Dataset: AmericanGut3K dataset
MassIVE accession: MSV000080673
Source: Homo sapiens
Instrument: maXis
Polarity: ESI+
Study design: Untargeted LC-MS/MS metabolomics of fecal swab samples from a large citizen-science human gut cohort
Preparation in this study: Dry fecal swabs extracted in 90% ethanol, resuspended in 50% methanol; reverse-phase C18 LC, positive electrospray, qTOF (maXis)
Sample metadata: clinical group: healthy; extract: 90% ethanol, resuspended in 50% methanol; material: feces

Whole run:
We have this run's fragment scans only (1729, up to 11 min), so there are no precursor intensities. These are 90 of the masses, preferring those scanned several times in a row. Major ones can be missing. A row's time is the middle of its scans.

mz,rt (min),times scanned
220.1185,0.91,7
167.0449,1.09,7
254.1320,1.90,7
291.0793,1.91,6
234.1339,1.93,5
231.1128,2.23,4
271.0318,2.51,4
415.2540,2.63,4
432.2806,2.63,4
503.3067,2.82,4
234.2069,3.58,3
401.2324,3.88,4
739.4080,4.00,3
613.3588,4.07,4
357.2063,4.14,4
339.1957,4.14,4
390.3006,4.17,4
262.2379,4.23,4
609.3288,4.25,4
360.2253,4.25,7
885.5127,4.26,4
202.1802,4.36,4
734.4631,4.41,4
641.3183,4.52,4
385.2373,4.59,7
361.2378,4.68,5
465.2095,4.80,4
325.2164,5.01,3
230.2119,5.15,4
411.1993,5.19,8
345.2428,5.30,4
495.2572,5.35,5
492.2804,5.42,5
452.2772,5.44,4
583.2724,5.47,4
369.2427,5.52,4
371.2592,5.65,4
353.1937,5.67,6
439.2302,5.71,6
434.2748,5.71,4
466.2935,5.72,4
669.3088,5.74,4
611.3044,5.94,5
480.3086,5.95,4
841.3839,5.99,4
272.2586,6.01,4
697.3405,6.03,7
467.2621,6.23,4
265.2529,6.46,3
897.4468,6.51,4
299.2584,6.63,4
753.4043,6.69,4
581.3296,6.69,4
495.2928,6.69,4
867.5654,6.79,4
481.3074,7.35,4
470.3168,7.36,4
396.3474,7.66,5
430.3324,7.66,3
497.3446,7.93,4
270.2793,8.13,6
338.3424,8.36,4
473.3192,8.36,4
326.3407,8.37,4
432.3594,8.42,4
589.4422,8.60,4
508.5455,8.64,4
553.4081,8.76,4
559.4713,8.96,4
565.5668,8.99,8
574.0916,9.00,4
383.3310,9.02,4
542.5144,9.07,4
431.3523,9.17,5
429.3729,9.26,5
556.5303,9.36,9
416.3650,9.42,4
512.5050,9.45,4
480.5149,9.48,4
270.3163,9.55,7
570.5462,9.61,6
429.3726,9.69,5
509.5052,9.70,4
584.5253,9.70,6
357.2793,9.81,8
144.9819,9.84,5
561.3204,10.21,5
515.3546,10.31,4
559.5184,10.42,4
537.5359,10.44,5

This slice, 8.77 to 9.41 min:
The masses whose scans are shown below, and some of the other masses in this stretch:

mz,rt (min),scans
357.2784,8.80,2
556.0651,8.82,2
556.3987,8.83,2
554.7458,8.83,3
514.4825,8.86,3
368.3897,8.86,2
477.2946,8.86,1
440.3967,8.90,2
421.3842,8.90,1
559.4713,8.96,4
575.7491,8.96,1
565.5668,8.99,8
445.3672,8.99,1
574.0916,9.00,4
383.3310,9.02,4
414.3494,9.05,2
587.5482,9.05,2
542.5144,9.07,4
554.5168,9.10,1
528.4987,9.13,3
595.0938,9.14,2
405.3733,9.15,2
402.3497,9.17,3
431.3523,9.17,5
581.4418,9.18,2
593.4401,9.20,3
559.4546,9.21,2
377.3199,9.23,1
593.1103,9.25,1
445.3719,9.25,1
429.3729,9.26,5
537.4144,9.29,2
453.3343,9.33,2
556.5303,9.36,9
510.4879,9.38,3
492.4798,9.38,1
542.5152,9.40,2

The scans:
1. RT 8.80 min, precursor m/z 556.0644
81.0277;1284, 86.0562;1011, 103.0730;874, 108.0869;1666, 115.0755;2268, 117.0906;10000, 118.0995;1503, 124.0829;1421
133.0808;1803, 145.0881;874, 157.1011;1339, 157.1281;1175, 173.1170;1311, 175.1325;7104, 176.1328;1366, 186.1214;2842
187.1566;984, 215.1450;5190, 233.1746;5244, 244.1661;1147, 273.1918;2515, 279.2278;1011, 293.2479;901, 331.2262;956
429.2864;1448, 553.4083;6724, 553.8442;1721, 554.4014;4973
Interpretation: Low-mass fragments fit 157.1011 C12H13+, 115.0755 C6H11O2+.

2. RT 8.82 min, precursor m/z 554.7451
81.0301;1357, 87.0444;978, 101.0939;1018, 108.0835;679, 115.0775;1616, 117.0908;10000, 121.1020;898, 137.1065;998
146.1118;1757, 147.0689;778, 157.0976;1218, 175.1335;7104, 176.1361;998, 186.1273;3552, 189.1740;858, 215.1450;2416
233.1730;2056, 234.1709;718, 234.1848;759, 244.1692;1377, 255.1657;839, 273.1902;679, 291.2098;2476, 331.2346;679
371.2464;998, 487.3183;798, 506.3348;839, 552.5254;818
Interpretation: Low-mass fragments fit 137.1065 C8H13N2+, 87.0444 C4H7O2+.

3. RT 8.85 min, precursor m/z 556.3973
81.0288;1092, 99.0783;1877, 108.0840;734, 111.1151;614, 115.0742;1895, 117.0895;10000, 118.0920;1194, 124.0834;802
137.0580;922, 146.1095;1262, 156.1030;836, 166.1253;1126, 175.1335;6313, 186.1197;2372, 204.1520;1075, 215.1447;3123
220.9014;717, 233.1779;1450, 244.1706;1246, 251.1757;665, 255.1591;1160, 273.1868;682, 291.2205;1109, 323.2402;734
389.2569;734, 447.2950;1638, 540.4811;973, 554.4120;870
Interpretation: Best ion formula, uncertain: C34H54NO5+. This scan alone may not settle the call.

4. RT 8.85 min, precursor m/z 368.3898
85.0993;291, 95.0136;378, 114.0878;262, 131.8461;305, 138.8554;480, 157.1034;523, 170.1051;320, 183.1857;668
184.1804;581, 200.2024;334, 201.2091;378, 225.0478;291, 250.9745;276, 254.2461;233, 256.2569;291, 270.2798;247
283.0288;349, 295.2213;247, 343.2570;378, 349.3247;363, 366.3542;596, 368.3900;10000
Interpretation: Composition C24H50NO+; not identified further. This scan alone may not settle the call.

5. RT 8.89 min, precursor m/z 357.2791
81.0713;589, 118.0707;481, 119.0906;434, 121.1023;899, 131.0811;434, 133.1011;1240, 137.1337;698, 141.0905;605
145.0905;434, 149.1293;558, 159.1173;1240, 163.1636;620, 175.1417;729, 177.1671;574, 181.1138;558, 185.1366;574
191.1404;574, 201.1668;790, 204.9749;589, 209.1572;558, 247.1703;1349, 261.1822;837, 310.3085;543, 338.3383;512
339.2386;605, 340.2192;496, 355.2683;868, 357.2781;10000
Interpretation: Best ion formula, uncertain: C24H37O2+.

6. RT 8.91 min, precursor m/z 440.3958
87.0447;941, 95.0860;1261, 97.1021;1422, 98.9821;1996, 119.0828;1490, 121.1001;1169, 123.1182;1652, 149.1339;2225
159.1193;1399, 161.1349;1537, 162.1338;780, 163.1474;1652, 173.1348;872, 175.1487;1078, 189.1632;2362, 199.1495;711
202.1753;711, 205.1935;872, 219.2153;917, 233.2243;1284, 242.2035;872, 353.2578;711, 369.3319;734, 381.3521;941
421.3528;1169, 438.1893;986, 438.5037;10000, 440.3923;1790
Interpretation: Low-mass fragments fit 163.1474 C12H19+, 95.0860 C7H11+, 87.0447 C4H7O2+.

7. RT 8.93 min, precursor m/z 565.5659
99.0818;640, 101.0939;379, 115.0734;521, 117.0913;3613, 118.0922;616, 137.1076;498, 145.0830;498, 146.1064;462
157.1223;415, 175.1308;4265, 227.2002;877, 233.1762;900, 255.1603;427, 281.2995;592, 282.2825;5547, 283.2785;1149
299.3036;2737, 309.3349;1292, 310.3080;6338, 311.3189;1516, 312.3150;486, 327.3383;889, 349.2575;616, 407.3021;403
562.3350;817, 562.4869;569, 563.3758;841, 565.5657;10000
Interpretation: [M+H]+ of C36H72N2O2; probably N-[2-(hexadecanoylamino)ethyl]octadecanamide, CCCCCCCCCCCCCCCCCC(=O)NCCNC(=O)CCCCCCCCCCCCCCC or a near isomer.
Annotated peaks: 117.0913: C6H13O2+; 137.1076: C8H13N2+; 157.1223: C9H17O2+; 227.2002: C14H27O2+; 299.3036: C18H39N2O+; 310.3080: C20H40NO+; 327.3383: C20H43N2O+; 565.5657: precursor

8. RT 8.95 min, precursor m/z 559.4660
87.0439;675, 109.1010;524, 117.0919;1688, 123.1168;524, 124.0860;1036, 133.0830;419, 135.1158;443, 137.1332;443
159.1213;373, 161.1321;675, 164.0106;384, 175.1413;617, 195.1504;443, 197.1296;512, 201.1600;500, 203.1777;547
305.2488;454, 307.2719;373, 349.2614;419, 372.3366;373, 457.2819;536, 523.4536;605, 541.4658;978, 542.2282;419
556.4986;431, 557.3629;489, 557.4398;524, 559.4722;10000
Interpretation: Low-mass fragments fit 161.1321 C12H17+, 137.1332 C10H17+, 135.1158 C10H15+, 124.0860 C6H10N3+, 123.1168 C9H15+, 109.1010 C8H13+, 87.0439 C4H7O2+.

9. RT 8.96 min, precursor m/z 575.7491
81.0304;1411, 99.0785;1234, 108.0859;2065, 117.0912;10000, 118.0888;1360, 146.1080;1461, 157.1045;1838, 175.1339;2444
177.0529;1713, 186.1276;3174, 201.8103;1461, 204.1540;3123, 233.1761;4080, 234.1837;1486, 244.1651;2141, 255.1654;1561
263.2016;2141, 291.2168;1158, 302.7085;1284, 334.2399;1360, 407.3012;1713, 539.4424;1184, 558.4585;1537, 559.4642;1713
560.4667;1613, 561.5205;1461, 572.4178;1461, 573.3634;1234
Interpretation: Low-mass fragments fit 117.0912 C6H13O2+.

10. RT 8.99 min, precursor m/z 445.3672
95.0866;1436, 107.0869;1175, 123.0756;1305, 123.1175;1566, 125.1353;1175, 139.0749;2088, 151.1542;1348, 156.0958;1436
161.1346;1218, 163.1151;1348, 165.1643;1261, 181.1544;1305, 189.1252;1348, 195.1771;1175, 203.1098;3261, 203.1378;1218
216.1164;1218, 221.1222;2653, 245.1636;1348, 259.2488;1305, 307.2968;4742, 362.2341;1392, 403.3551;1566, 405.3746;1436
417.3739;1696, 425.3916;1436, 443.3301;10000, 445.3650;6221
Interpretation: Best ion formula, uncertain: C29H49O3+. This scan alone may not settle the call.

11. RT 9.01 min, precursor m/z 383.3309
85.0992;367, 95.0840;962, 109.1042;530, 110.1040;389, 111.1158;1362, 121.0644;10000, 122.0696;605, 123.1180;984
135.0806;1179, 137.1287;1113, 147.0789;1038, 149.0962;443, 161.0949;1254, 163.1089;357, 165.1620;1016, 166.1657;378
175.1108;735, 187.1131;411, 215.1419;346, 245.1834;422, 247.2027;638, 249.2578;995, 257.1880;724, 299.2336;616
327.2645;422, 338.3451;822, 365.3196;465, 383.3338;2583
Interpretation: Composition C27H43O+; not identified further.
Annotated peaks: 111.1158: C8H15+; 121.0644: C8H9O+; 135.0806: C9H11O+; 149.0962: C10H13O+; 161.0949: C11H13O+; 175.1108: C12H15O+; 249.2578: C18H33+ loss of C9H10O; 257.1880: C18H25O+ loss of C9H18; 365.3196: C27H41+ loss of H2O; 383.3338: precursor

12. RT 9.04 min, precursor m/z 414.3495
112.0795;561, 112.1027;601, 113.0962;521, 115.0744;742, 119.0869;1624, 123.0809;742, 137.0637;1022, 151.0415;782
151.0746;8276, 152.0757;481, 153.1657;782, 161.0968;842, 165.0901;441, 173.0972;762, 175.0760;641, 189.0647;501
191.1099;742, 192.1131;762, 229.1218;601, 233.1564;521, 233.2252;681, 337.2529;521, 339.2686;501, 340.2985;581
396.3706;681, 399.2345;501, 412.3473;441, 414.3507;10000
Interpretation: Low-mass fragments fit 123.0809 C8H11O+, 113.0962 C7H13O+.

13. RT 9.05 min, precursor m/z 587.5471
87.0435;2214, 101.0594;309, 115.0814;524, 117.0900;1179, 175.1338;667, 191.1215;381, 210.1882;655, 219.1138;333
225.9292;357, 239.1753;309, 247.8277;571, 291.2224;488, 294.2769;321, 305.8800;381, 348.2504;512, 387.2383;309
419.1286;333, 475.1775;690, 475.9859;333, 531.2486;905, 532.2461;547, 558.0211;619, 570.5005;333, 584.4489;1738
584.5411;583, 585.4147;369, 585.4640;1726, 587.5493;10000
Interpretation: Elutes with scan 7, and the two masses fit one molecule, C36H72N2O2, as [M+H]+ there and [M+Na]+ here. The ion is then C36H72N2NaO2+.

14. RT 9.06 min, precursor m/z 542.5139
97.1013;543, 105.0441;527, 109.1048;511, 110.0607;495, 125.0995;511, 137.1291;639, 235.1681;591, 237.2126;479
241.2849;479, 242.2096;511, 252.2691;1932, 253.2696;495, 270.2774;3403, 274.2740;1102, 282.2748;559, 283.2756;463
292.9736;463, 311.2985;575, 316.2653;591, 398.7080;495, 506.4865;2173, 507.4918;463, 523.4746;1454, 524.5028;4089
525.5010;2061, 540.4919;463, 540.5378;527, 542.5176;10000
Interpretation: Precursor loses H2O to 524.5028. Low-mass fragments fit 110.0607 C6H8NO+, 105.0441 C6H5N2+, 97.1013 C7H13+.

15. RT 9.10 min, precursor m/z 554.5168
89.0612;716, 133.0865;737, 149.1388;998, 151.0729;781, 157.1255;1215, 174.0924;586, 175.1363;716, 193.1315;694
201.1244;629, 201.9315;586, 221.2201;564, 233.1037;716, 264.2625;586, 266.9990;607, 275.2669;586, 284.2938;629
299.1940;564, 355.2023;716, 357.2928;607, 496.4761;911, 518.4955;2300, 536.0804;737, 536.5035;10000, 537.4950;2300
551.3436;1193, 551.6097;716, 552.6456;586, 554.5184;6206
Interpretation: Precursor loses H2O to 536.5035, 2 H2O to 518.4955. Tentative formulas, best first: C34H68NO4+, score 0.67. If right, neutral C34H67NO4, [M+H]+. If C34H68NO4+: fragment formulas: 536.5035 C34H66NO3+, 284.2938 C18H38NO+.

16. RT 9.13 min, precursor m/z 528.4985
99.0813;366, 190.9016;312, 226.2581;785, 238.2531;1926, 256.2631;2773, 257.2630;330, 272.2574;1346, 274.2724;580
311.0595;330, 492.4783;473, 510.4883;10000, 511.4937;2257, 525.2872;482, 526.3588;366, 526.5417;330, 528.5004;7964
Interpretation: Tentatively the lipid Cer 32:0;O3 (C32H65NO4, [M+H]+).
Annotated peaks: 238.2531: C16H32N+; 256.2631: C16H34NO+; 272.2574: C16H34NO2+; 274.2724: C16H36NO2+; 492.4783: C32H62NO2+ loss of 2 H2O; 510.4883: C32H64NO3+ loss of H2O; 528.5004: precursor

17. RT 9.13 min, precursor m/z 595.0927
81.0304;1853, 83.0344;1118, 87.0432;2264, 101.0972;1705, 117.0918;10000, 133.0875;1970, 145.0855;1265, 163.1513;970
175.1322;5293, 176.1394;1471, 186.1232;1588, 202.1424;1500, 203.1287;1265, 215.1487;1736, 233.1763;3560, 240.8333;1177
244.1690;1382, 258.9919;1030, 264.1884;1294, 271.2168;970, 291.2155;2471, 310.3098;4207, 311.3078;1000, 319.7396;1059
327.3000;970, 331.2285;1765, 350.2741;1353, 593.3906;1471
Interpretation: Low-mass fragments fit 117.0918 C6H13O2+, 87.0432 C4H7O2+.

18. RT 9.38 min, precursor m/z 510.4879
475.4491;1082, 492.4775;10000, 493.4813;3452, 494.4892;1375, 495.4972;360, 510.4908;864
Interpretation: Ion C32H64NO3+, likely [M+H]+ of C32H63NO3; structure open.
Chance of each structure for C32H63NO3 [M+H]+: 32-amino-32-oxodotriacontanoic acid, NC(=O)CCCCCCCCCCCCCCCCCCCCCCCCCCCCCCC(=O)O, p=42%; not listed, p=58%
Annotated peaks: 475.4491: C32H59O2+ loss of H2O + NH3; 492.4775: C32H62NO2+ loss of H2O; 510.4908: precursor

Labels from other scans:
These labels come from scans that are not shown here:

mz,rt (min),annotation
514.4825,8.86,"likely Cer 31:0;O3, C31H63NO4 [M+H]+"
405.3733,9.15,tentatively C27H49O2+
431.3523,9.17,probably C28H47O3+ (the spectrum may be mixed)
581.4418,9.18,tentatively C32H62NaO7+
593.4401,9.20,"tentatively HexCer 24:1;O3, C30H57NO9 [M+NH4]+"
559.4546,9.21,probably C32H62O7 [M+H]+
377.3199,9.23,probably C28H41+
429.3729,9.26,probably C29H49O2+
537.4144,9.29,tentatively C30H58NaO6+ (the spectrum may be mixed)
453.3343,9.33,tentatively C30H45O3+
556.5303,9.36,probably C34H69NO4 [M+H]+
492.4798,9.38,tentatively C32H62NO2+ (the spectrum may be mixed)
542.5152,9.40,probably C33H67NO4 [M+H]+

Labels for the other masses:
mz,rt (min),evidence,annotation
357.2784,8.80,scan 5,tentatively C24H37O2+
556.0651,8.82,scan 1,not assigned
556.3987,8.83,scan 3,tentatively C34H54NO5+
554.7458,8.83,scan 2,not assigned
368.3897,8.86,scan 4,probably C24H50NO+
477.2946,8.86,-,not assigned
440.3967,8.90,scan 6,not assigned
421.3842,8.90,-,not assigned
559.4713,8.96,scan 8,not assigned
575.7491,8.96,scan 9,not assigned
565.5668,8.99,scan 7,"likely N-[2-(hexadecanoylamino)ethyl]octadecanamide or an isomer, C36H72N2O2 [M+H]+, usually a lab contaminant"
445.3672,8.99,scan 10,tentatively C29H49O3+
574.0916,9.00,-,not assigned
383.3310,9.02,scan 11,C27H43O+
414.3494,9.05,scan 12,not assigned
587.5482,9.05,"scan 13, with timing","probably [M+Na]+ of the molecule that gives 565.5668 (likely N-[2-(hexadecanoylamino)ethyl]octadecanamide or an isomer), usually a lab contaminant"
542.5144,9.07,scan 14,not assigned
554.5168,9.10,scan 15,not assigned
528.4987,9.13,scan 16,"tentatively Cer 32:0;O3, C32H65NO4 [M+H]+"
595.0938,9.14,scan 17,not assigned
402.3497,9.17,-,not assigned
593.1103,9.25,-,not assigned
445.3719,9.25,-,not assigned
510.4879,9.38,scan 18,probably C32H63NO3 [M+H]+

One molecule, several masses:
- At 8.99 min, 2 masses probably come from one molecule, likely N-[2-(hexadecanoylamino)ethyl]octadecanamide or an isomer (C36H72N2O2), usually a lab contaminant: 565.5668 [M+H]+ and 587.5482 [M+Na]+.